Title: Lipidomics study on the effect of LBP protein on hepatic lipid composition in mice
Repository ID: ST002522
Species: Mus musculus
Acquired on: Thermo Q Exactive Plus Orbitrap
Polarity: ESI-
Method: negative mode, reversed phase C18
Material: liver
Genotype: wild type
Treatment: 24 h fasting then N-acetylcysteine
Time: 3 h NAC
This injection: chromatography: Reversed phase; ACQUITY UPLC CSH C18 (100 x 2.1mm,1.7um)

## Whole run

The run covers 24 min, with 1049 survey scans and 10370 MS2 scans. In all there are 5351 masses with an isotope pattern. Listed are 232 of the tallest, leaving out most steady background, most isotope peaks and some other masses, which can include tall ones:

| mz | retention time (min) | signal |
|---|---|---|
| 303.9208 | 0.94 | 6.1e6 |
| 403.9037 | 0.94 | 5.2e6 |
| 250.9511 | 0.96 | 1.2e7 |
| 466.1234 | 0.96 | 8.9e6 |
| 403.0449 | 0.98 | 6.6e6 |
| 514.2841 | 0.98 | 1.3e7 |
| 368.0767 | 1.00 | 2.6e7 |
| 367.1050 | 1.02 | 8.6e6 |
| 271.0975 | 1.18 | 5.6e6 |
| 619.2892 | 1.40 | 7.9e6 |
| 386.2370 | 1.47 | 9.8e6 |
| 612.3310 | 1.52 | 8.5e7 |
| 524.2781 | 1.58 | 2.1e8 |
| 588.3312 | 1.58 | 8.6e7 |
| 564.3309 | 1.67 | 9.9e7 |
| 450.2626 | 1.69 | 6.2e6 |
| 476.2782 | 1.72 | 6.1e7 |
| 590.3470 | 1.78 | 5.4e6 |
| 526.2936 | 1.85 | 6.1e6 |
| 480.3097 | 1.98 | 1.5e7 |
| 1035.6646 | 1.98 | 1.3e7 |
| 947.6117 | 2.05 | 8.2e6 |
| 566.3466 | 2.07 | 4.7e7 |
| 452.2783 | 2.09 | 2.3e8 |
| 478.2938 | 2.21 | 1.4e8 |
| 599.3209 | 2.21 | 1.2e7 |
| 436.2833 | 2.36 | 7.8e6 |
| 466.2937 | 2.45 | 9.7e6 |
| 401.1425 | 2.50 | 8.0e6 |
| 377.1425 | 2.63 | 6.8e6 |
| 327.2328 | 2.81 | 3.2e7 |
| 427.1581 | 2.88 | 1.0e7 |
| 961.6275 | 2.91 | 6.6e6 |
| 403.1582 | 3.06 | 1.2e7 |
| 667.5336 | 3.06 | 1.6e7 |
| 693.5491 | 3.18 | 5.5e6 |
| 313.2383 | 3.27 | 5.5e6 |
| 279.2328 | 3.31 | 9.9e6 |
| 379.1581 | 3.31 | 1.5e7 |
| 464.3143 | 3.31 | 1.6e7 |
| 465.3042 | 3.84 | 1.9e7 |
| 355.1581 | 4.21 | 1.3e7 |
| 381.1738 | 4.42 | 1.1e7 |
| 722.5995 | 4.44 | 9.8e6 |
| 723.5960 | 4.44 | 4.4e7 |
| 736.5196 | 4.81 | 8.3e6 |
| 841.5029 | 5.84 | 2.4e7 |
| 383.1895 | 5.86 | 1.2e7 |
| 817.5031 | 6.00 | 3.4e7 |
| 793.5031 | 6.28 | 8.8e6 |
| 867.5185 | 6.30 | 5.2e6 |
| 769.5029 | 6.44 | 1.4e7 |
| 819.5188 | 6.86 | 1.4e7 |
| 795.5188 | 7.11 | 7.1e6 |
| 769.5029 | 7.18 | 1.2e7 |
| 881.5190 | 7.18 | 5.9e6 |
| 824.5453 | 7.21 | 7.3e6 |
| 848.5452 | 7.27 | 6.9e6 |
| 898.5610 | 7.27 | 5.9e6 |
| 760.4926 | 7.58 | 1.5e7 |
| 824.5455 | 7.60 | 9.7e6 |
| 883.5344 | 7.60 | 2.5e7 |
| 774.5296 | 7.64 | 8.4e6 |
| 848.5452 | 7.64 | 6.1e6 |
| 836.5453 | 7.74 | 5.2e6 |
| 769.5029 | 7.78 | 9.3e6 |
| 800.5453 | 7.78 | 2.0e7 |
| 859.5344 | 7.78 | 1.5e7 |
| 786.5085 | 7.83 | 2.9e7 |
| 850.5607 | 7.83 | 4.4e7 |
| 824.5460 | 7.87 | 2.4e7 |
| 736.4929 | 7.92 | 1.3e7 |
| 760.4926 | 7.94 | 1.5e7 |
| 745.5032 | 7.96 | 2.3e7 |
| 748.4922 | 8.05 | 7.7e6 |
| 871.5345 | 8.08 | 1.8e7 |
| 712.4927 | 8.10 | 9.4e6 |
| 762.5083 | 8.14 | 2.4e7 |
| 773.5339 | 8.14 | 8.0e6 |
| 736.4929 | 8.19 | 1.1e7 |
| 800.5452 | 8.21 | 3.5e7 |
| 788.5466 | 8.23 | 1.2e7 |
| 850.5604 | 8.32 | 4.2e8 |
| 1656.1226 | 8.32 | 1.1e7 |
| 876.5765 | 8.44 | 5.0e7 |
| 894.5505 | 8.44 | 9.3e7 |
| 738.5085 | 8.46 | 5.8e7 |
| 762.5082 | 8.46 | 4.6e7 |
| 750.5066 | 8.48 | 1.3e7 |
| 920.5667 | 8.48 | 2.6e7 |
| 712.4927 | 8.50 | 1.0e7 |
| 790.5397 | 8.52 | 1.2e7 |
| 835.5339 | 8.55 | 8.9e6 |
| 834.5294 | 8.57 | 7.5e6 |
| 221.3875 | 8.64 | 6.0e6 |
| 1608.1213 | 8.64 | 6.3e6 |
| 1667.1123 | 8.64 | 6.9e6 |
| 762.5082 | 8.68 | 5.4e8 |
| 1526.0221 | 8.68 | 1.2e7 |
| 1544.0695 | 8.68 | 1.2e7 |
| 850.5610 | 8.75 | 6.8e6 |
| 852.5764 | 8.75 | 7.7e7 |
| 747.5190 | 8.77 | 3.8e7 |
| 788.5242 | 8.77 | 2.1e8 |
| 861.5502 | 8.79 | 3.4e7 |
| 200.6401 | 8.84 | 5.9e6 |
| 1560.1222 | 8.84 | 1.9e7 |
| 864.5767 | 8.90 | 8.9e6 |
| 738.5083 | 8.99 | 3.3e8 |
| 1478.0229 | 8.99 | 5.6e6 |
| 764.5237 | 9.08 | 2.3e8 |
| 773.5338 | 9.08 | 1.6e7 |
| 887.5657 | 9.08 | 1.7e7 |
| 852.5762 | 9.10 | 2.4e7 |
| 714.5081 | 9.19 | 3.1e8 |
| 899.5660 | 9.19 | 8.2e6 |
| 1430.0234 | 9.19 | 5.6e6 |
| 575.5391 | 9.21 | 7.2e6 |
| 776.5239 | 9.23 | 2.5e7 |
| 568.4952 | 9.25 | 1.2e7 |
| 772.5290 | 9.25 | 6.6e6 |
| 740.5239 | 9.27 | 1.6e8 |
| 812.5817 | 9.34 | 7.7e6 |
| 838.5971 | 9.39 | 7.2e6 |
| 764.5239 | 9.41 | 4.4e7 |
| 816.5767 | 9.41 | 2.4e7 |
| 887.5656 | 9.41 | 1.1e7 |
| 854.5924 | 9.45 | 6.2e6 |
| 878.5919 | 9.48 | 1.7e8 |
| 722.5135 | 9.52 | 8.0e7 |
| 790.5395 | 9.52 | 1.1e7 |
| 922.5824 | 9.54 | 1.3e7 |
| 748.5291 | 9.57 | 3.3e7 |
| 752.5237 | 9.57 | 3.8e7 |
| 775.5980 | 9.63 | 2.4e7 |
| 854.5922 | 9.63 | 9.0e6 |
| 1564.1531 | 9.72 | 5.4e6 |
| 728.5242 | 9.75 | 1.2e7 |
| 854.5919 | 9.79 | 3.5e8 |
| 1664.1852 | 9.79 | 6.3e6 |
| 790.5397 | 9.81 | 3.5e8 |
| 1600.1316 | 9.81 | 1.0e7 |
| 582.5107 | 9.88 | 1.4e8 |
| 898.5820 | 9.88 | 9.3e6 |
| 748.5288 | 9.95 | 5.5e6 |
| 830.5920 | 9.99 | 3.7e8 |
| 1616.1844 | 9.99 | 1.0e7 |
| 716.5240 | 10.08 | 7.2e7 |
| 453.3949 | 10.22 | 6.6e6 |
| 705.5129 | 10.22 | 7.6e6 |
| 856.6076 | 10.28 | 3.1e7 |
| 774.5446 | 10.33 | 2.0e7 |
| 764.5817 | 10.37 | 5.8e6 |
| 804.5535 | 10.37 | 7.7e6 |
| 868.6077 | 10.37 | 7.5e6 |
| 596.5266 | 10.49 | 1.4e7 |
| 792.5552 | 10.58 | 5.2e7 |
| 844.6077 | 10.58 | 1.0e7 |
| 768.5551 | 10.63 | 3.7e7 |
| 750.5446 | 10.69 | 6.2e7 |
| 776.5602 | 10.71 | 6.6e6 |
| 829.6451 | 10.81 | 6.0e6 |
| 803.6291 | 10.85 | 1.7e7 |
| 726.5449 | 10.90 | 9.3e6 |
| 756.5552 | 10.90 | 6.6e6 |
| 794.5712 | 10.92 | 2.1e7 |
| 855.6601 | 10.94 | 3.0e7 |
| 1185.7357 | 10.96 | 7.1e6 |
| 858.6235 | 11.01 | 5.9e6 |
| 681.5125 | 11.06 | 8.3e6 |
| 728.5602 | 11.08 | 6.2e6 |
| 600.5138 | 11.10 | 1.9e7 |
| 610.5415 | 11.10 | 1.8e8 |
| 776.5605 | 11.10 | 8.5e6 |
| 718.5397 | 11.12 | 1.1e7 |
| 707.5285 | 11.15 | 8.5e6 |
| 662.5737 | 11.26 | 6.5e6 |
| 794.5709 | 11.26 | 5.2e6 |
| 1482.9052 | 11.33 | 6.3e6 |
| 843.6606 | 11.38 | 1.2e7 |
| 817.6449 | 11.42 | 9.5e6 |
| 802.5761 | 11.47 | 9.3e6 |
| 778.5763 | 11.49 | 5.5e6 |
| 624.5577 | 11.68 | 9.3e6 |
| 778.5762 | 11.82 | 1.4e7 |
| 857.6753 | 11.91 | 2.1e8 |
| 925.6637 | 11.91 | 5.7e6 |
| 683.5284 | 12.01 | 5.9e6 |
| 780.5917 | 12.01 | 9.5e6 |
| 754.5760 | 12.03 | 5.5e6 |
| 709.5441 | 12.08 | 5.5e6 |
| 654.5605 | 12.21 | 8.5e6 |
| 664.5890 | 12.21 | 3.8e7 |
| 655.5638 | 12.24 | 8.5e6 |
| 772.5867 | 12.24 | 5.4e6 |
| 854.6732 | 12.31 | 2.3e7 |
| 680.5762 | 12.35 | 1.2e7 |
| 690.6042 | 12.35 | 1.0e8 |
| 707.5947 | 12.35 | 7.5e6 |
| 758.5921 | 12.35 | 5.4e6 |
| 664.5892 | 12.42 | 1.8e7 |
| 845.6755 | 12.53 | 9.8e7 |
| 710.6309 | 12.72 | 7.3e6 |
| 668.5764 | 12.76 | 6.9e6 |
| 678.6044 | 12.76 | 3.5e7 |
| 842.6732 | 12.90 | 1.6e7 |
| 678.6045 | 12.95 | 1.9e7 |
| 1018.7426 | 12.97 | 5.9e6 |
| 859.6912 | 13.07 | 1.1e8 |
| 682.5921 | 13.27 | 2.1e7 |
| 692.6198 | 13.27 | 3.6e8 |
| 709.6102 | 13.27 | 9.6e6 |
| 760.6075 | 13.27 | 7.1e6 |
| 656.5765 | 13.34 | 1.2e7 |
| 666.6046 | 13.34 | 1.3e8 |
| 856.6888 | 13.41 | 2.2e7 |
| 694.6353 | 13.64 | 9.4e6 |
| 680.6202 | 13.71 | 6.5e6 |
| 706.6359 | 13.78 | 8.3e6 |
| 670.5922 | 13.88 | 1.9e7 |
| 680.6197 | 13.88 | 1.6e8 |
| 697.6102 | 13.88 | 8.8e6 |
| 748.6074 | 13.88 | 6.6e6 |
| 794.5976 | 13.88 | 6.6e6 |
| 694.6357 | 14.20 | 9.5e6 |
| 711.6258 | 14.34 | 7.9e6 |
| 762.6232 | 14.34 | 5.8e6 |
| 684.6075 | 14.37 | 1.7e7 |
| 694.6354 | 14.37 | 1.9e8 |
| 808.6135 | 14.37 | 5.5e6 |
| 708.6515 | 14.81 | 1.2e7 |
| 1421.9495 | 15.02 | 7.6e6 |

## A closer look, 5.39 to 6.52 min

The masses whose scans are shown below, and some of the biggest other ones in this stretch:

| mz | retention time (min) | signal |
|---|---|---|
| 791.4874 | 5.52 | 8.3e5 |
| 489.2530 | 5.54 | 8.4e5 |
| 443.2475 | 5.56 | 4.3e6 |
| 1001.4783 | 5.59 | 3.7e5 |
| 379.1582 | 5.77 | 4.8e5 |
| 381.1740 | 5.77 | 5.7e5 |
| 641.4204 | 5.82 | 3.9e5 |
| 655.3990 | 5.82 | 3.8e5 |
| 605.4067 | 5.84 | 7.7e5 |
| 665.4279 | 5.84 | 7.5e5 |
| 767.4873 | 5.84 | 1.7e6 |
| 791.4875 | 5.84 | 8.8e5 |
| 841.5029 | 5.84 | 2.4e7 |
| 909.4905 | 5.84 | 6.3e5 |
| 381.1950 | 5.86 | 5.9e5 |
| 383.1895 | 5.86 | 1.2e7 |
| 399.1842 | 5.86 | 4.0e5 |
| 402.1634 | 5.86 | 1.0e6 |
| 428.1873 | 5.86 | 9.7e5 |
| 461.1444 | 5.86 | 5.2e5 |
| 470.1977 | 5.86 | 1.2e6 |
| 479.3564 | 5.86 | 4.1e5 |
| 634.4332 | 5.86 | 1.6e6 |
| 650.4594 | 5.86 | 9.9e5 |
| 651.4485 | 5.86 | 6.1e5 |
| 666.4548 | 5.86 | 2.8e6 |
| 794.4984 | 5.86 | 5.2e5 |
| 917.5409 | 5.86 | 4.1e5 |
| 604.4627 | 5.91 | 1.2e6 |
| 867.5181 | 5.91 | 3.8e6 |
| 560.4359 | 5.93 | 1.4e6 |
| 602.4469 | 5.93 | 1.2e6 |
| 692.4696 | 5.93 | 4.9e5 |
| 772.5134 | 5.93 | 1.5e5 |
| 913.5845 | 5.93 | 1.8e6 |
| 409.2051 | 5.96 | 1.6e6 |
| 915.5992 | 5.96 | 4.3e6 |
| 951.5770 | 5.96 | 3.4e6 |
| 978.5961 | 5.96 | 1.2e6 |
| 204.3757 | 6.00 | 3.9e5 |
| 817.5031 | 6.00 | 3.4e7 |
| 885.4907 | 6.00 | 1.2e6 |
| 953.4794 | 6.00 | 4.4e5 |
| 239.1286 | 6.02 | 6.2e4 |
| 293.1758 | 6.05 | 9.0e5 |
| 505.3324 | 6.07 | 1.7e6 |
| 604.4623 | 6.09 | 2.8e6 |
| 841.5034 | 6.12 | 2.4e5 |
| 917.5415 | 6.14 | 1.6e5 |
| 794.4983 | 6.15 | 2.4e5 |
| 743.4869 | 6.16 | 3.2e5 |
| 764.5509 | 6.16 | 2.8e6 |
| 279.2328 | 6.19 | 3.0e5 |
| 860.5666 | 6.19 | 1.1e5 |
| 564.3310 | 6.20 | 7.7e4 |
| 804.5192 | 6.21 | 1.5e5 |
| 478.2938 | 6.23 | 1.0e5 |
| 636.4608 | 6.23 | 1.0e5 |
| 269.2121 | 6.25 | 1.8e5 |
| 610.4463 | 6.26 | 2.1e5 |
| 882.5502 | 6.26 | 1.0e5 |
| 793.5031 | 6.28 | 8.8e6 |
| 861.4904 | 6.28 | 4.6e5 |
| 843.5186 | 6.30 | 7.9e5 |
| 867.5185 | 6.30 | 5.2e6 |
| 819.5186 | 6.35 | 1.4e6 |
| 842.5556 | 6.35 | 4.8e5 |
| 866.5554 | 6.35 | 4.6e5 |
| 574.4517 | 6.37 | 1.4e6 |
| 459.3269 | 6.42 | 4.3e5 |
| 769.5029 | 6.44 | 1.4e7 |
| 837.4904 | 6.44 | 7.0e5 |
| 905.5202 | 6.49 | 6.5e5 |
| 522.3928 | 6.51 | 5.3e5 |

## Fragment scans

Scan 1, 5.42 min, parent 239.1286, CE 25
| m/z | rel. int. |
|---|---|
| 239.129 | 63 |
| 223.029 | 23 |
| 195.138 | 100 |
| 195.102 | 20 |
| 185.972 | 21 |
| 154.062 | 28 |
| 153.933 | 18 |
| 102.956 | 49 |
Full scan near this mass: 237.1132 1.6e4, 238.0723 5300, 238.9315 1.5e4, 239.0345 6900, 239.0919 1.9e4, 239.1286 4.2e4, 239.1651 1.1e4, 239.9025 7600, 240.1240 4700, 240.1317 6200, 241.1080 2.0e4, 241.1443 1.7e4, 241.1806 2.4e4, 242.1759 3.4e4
The ion is C13H19O4-. A better scan would help confirm this. Confidence 0.94. The spectrum may be mixed.
Assigned peaks: 154.062 C8H10O3-•; 195.102 C11H15O3-; 195.138 C12H19O2-; 239.129 precursor

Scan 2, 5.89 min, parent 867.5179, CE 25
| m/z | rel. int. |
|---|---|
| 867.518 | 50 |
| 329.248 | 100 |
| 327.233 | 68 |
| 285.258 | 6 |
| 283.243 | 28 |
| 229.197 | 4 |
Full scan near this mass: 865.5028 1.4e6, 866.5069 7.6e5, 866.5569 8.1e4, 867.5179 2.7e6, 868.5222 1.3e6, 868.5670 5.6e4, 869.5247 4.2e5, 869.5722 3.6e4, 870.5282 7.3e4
phosphatidylglycerol (or its isomer BMP); PG 22:5_22:6; C50H77O10P; [M-H]-.
Assigned peaks: 229.197 C17H25-; 283.243 C21H31-; 285.258 C21H33-; 327.233 C22H31O2-; 329.248 C22H33O2-; 867.518 precursor

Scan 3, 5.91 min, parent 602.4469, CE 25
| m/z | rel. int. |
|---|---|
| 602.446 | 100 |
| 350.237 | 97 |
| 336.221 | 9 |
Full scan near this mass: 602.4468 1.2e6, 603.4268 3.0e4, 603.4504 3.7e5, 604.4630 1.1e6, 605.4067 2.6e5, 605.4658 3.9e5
Likely formula C33H65NO6S ([M-H]-, ion C33H64NO6S-). Confidence 0.93. Likely class: Fatty Acyls.
Assigned peaks: 336.221 C16H34NO4S-; 350.237 C17H36NO4S-; 602.446 precursor

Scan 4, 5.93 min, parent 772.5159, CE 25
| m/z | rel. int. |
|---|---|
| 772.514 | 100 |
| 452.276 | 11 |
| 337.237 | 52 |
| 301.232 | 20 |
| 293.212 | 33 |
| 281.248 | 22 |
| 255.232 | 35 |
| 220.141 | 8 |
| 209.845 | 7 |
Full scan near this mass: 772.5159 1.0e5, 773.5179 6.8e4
Ion formula probably C41H75NO10P-.

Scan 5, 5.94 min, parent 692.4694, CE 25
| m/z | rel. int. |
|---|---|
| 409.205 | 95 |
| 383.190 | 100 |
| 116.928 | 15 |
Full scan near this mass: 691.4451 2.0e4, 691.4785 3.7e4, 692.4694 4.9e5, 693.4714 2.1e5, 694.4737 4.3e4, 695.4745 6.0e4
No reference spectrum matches. Tentative formulas, best first: C46H62NO4- 0.60.

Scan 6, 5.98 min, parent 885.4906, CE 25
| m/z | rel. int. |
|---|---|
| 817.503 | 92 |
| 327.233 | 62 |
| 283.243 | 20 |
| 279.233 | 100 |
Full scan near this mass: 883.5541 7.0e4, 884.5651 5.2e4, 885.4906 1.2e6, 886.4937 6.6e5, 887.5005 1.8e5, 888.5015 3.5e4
Ion formula probably C47H75NaO12P-.
Assigned peaks: 279.233 C18H31O2-; 283.243 C21H31-; 327.233 C22H31O2-; 817.503 C46H74O10P-

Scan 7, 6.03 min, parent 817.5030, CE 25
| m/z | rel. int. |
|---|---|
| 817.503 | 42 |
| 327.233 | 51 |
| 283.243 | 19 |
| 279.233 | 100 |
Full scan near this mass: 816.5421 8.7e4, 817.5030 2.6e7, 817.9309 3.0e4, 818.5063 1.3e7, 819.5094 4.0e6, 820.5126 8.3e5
Lipid: PG 18:2_22:6 (C46H75O10P, [M-H]-).
Assigned peaks: 279.233 C18H31O2-; 283.243 C21H31-; 327.233 C22H31O2-; 817.503 precursor

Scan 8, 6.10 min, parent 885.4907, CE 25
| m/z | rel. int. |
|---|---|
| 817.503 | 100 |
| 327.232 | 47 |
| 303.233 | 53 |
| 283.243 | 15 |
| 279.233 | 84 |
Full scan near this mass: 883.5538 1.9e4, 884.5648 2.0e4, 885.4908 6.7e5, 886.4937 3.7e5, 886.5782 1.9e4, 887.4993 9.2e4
Comes out with scan 7, and together they fit one molecule, C46H75O10P, as [M-H]- there and [M-H+HCOONa]- here. That would make the ion C47H75NaO12P-.
Assigned peaks: 279.233 C18H31O2-; 283.243 C21H31-; 303.233 C20H31O2-; 327.232 C22H31O2-; 817.503 C46H74O10P-

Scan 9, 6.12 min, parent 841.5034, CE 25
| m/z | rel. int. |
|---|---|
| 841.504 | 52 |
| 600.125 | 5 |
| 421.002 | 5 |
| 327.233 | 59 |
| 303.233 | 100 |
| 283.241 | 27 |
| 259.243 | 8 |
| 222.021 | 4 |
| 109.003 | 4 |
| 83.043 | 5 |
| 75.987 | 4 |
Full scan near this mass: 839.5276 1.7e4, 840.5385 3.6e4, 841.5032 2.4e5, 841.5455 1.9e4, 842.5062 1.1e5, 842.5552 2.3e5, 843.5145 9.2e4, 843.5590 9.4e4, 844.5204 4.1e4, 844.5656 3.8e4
The ion is C48H74O10P-. Confidence 1.00. Likely class: Glycerophospholipids.
Assigned peaks: 259.243 C19H31-; 303.233 C20H31O2-; 327.233 C22H31O2-; 841.504 precursor

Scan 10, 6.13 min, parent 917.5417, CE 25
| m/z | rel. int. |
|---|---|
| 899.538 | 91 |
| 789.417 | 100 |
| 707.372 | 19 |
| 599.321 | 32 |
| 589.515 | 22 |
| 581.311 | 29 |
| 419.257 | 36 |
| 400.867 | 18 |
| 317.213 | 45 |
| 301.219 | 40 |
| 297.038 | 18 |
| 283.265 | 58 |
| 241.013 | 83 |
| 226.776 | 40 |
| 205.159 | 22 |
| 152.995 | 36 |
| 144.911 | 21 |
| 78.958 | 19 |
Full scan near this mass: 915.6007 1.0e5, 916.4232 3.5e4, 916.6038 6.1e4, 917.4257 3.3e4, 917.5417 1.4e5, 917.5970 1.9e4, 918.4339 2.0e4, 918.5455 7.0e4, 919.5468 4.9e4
Likely formula C45H79O13P ([M+CH3COO]-, ion C47H82O15P-).

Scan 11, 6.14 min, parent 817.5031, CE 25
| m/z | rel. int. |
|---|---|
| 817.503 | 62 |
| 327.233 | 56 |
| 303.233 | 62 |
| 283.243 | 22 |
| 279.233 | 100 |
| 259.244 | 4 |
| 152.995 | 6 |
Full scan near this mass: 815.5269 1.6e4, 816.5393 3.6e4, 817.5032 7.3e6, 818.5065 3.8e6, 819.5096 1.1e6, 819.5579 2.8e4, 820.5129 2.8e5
Level 3: PG 40:8 | C46H75O10P | [M-H]-.
Assigned peaks: 152.995 C3H6O5P-; 279.233 C18H31O2-; 283.243 C21H31-; 303.233 C20H31O2-; 327.233 C22H31O2-; 817.503 precursor

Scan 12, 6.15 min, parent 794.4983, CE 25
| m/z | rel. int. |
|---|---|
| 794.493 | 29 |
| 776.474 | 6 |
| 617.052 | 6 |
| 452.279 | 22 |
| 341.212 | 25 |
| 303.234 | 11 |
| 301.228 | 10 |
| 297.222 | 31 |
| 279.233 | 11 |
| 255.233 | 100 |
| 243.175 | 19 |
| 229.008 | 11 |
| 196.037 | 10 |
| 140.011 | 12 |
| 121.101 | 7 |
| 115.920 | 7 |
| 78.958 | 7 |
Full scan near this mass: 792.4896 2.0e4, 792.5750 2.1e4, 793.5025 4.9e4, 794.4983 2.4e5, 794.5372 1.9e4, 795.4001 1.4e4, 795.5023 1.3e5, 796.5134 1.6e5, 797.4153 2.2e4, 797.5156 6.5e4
Tentative: PE 38:6;O2 (C43H74NO10P, [M-H]-). Belongs to phosphatidylethanolamine.
Assigned peaks: 196.037 C5H11NO5P-; 255.233 C16H31O2-; 297.222 C21H29O-; 341.212 C22H29O3-; 794.493 precursor

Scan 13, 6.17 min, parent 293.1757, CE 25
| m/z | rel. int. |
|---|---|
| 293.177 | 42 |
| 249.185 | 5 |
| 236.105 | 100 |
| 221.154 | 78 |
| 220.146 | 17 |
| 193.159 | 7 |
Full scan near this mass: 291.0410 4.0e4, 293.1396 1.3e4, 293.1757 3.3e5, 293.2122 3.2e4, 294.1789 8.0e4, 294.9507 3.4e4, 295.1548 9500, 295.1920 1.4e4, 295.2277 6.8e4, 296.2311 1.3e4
The ion is C17H25O4-. Confidence 1.00.
Assigned peaks: 193.159 C13H21O-; 220.146 C14H20O2-•; 221.154 C14H21O2-; 236.105 C13H16O4-•; 249.185 C16H25O2-; 293.177 precursor

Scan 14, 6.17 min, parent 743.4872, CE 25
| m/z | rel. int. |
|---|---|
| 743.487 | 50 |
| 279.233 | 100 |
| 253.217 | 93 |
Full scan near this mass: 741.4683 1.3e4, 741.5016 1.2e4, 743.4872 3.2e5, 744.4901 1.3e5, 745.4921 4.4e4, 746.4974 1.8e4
Likely formula C40H73O10P ([M-H]-, ion C40H72O10P-). Confidence 1.00. Likely class: Glycerophospholipids.
Assigned peaks: 253.217 C16H29O2-; 279.233 C18H31O2-; 743.487 precursor

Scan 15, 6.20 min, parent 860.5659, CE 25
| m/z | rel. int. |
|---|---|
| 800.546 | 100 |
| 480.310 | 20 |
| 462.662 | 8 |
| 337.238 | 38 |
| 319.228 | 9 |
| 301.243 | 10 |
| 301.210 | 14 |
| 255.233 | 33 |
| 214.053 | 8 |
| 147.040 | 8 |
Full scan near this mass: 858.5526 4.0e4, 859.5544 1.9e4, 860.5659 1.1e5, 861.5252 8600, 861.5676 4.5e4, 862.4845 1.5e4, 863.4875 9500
Likely formula C44H82NO10P ([M+HCOO]-, ion C45H83NO12P-). Confidence 0.91. Likely class: Glycerophospholipids.
Assigned peaks: 255.233 C16H31O2-; 319.228 C20H31O3-; 337.238 C20H33O4-; 480.310 C23H47NO7P-; 800.546 C43H79NO10P-

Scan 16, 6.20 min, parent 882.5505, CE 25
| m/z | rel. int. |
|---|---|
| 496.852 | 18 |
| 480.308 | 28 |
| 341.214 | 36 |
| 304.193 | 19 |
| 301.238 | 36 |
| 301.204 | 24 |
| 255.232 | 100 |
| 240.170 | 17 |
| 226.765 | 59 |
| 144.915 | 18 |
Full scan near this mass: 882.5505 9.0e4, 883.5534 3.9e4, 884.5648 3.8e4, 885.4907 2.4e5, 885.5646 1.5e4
Ion formula probably C45H82NNaO12P-. Another ion of the same compound would help confirm this. Confidence 0.84.
Assigned peaks: 255.232 C16H31O2-; 301.204 C19H27NO2-•; 301.238 C17H33O4-; 341.214 C25H27N-•

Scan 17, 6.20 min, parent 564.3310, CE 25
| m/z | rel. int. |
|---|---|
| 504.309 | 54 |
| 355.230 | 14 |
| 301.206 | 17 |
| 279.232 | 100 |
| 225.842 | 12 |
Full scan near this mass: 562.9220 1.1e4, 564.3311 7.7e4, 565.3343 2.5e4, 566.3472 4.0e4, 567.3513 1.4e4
Lipid: LPC 18:2 (C26H50NO7P, [M+HCOO]-).
Assigned peaks: 279.232 C18H31O2-; 504.309 C25H47NO7P-

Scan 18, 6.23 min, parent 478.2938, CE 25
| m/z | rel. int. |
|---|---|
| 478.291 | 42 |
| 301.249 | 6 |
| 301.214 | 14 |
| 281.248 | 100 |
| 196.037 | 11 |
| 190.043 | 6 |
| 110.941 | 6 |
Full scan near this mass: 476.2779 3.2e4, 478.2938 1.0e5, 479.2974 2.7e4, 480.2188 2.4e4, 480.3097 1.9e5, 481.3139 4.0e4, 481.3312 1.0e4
[M-H]- of LPE 18:1, C23H46NO7P (rule-based lipid annotation).
Assigned peaks: 196.037 C5H11NO5P-; 281.248 C18H33O2-; 478.291 precursor

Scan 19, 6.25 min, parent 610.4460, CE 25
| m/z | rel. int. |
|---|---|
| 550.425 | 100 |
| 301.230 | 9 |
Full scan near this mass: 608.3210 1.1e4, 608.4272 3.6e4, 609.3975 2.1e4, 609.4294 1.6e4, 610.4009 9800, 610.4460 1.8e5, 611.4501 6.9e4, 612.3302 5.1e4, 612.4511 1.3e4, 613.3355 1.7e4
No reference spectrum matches. Tentative formulas, best first: C31H65NO8P- 0.88. Neutral losses: C2H4O2 to 550.425.

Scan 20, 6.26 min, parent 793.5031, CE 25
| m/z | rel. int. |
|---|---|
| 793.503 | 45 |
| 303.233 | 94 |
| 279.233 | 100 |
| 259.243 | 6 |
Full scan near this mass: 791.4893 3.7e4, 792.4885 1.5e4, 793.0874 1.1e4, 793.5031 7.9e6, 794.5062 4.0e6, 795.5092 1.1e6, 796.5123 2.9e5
phosphatidylglycerol (or its isomer BMP); PG 18:2_20:4; C44H75O10P; [M-H]-.
Assigned peaks: 259.243 C19H31-; 279.233 C18H31O2-; 303.233 C20H31O2-; 793.503 precursor

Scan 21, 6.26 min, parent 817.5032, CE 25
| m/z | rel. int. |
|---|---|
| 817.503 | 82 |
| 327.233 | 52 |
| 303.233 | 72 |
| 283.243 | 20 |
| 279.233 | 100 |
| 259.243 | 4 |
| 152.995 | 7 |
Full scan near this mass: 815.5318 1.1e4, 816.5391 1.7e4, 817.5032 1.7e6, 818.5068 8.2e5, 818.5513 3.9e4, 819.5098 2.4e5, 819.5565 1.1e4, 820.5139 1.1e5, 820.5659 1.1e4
PG 40:8, C46H75O10P, [M-H]-; phosphatidylglycerol (or its isomer BMP) by its class-specific fragments.
Assigned peaks: 152.995 C3H6O5P-; 259.243 C19H31-; 279.233 C18H31O2-; 283.243 C21H31-; 303.233 C20H31O2-; 327.233 C22H31O2-; 817.503 precursor

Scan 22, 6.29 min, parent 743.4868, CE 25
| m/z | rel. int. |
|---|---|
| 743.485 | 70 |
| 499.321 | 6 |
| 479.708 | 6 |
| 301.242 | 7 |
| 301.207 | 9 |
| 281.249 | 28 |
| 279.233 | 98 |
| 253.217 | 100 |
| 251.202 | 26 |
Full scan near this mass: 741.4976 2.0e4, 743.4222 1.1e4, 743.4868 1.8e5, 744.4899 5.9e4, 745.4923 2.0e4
Likely formula C40H73O10P ([M-H]-, ion C40H72O10P-). Confidence 1.00. Likely class: Glycerophospholipids.
Assigned peaks: 251.202 C16H27O2-; 253.217 C16H29O2-; 279.233 C18H31O2-; 281.249 C18H33O2-; 743.485 precursor

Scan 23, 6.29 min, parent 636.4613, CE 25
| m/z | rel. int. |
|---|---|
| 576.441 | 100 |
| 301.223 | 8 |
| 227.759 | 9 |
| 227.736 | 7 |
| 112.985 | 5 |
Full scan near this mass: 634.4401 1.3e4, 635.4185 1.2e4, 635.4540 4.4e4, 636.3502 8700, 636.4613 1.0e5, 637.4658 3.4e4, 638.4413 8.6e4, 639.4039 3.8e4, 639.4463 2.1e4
Ion formula probably C33H67NO8P-. Confidence 0.88.
Assigned peaks: 576.441 C31H63NO6P-

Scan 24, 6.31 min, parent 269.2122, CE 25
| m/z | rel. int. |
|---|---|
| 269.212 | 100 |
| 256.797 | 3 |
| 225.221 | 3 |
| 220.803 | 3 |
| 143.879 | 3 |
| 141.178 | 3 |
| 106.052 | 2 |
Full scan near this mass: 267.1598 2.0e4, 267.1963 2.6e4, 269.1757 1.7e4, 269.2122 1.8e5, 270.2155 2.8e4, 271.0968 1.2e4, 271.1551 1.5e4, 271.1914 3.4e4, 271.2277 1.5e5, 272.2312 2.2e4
Ion formula probably C16H29O3-.

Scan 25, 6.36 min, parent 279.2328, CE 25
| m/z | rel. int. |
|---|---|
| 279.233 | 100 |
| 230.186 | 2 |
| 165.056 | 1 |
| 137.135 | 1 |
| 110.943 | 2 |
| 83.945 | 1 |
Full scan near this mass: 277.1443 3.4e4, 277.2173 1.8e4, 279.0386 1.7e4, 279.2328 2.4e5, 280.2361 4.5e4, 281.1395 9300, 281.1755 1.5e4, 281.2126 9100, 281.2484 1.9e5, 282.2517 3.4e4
Ion formula probably C18H31O2-. May be an in-source fragment.

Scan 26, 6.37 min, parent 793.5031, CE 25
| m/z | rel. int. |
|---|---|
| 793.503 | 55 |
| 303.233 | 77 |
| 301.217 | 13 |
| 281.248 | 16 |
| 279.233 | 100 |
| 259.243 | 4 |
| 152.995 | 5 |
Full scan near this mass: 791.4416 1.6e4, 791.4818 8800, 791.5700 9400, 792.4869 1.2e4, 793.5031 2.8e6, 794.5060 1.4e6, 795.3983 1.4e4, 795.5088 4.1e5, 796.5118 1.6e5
Level 3: PG 18:2_20:4 | C44H75O10P | [M-H]-.
Assigned peaks: 152.995 C3H6O5P-; 259.243 C19H31-; 279.233 C18H31O2-; 281.248 C18H33O2-; 301.217 C20H29O2-; 303.233 C20H31O2-; 793.503 precursor

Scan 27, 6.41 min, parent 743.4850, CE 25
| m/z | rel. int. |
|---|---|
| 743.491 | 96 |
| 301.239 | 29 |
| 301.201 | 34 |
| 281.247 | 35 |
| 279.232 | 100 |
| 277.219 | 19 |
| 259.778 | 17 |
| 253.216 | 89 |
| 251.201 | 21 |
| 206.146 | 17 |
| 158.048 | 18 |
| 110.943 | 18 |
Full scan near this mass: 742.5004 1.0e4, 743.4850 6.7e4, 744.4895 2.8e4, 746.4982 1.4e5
Likely formula C40H73O10P ([M-H]-, ion C40H72O10P-).

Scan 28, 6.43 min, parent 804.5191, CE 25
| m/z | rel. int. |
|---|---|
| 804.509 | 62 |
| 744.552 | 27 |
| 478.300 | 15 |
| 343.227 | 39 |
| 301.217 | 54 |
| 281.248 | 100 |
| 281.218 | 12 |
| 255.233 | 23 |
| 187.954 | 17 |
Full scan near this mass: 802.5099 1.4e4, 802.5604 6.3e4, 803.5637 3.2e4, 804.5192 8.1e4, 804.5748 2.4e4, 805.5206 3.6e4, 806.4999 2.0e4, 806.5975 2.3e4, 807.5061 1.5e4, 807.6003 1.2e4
[M-H]- of PE 40:7;O, C45H76NO9P. Confidence 0.91.
Assigned peaks: 255.233 C16H31O2-; 281.248 C18H33O2-; 301.217 C20H29O2-; 343.227 C22H31O3-; 804.509 precursor

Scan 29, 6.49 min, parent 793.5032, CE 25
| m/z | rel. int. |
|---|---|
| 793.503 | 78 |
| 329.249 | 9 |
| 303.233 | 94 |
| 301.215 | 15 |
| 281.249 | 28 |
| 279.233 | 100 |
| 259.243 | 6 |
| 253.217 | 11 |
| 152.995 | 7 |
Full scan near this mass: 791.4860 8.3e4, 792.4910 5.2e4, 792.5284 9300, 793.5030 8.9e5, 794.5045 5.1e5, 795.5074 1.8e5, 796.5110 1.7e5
phosphatidylglycerol (or its isomer BMP); PG 18:2_20:4; C44H75O10P; [M-H]-.
Assigned peaks: 152.995 C3H6O5P-; 253.217 C16H29O2-; 259.243 C19H31-; 279.233 C18H31O2-; 281.249 C18H33O2-; 303.233 C20H31O2-; 329.249 C22H33O2-; 793.503 precursor

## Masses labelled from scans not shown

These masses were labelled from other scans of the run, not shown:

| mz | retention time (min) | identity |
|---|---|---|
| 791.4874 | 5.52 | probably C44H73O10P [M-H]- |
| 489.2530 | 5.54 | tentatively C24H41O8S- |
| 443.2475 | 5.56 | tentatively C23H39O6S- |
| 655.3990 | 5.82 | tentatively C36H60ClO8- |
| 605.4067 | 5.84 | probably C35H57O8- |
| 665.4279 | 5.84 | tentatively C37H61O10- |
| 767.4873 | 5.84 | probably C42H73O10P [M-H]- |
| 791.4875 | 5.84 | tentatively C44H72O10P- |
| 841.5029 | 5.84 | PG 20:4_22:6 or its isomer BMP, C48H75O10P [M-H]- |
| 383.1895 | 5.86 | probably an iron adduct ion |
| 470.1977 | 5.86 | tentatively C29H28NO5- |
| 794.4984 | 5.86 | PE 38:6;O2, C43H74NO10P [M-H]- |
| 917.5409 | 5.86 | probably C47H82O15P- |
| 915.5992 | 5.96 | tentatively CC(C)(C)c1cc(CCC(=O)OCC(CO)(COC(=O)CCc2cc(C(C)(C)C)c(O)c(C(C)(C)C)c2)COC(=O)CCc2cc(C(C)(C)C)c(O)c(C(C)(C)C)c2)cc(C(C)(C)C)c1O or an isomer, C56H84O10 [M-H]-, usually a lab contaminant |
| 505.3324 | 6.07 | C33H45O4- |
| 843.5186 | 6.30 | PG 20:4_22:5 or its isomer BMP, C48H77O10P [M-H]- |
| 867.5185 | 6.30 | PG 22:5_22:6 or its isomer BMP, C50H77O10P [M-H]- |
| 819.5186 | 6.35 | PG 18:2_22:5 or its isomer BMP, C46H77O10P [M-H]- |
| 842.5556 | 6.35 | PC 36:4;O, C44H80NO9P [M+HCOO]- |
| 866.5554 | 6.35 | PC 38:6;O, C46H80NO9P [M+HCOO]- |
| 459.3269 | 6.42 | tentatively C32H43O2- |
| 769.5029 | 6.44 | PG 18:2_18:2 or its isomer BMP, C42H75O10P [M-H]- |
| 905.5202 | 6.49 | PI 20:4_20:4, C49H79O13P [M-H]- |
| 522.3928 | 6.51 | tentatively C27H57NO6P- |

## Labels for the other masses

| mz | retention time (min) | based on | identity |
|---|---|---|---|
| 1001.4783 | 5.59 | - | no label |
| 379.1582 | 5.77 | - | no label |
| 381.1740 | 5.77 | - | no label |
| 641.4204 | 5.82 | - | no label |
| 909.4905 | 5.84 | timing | probably [M-H+HCOONa]- of the molecule that gives 841.5029 (PG 20:4_22:6 or its isomer BMP) |
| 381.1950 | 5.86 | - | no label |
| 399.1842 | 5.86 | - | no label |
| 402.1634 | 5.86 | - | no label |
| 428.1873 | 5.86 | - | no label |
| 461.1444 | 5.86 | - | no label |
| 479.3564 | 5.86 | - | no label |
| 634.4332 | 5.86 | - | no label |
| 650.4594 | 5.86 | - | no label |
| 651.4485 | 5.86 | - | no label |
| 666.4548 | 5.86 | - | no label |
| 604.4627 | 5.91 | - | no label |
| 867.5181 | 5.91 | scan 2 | PG 22:5_22:6 or its isomer BMP, C50H77O10P [M-H]- |
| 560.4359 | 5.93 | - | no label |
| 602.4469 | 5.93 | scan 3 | probably C33H65NO6S [M-H]- |
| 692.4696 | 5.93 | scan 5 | no label |
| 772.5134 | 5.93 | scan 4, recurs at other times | tentatively C41H75NO10P- (perhaps background, or a peak's tail) |
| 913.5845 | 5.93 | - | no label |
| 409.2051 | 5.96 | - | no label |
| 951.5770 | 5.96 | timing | probably [M+Cl]- of the molecule that gives 915.5992 (C56H84O10), usually a lab contaminant |
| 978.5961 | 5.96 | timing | probably [M+NO3]- of the molecule that gives 915.5992 (C56H84O10), usually a lab contaminant |
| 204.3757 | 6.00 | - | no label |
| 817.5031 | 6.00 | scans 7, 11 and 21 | PG 18:2_22:6 or its isomer BMP, C46H75O10P [M-H]- |
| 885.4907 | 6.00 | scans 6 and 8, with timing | probably [M-H+HCOONa]- of the molecule that gives 817.5031 (PG 18:2_22:6 or its isomer BMP) |
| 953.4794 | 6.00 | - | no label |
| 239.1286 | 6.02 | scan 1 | probably C13H19O4- (the spectrum may be mixed) |
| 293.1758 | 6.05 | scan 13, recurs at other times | C17H25O4- (perhaps background, or a peak's tail) |
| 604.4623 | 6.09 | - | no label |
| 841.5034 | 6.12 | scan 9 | C48H74O10P- |
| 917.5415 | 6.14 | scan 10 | probably C45H79O13P [M+CH3COO]- |
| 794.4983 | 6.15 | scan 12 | tentatively PE 38:6;O2 or an isomer, C43H74NO10P [M-H]- |
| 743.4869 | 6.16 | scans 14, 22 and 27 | probably C40H73O10P [M-H]- |
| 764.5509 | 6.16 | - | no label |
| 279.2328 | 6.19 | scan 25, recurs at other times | tentatively C18H31O2- (perhaps background, or a peak's tail) |
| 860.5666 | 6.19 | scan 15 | probably C44H82NO10P [M+HCOO]- |
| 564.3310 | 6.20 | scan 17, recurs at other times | LPC 18:2, C26H50NO7P [M+HCOO]- (perhaps background, or a peak's tail) |
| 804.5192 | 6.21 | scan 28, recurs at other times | PE 40:7;O, C45H76NO9P [M-H]- (perhaps background, or a peak's tail) |
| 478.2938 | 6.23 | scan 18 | LPE 18:1, C23H46NO7P [M-H]- |
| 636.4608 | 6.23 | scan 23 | tentatively C33H67NO8P- |
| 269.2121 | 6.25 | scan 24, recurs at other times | tentatively C16H29O3- (perhaps background, or a peak's tail) |
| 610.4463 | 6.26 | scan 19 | no label |
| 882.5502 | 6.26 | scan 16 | tentatively C45H82NNaO12P- |
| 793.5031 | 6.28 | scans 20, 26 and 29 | PG 18:2_20:4 or its isomer BMP, C44H75O10P [M-H]- |
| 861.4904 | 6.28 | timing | probably [M-H+HCOONa]- of the molecule that gives 793.5031 (PG 18:2_20:4 or its isomer BMP) |
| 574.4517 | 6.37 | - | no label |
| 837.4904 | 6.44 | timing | probably [M-H+HCOONa]- of the molecule that gives 769.5029 (PG 18:2_18:2 or its isomer BMP) |

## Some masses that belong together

- At 5.84 min, 2 masses probably come from one molecule, PG 20:4_22:6 or its isomer BMP (C48H75O10P): 841.5029 [M-H]- and 909.4905 [M-H+HCOONa]-.
- At 5.96 min, 3 masses probably come from one molecule, tentatively CC(C)(C)c1cc(CCC(=O)OCC(CO)(COC(=O)CCc2cc(C(C)(C)C)c(O)c(C(C)(C)C)c2)COC(=O)CCc2cc(C(C)(C)C)c(O)c(C(C)(C)C)c2)cc(C(C)(C)C)c1O or an isomer (C56H84O10), usually a lab contaminant: 915.5992 [M-H]-, 951.5770 [M+Cl]- and 978.5961 [M+NO3]-.
- At 6.00 min, 2 masses probably come from one molecule, PG 18:2_22:6 or its isomer BMP (C46H75O10P): 817.5031 [M-H]- and 885.4907 [M-H+HCOONa]-.
- At 6.28 min, 2 masses probably come from one molecule, PG 18:2_20:4 or its isomer BMP (C44H75O10P): 793.5031 [M-H]- and 861.4904 [M-H+HCOONa]-.
- At 6.44 min, 2 masses probably come from one molecule, PG 18:2_18:2 or its isomer BMP (C42H75O10P): 769.5029 [M-H]- and 837.4904 [M-H+HCOONa]-.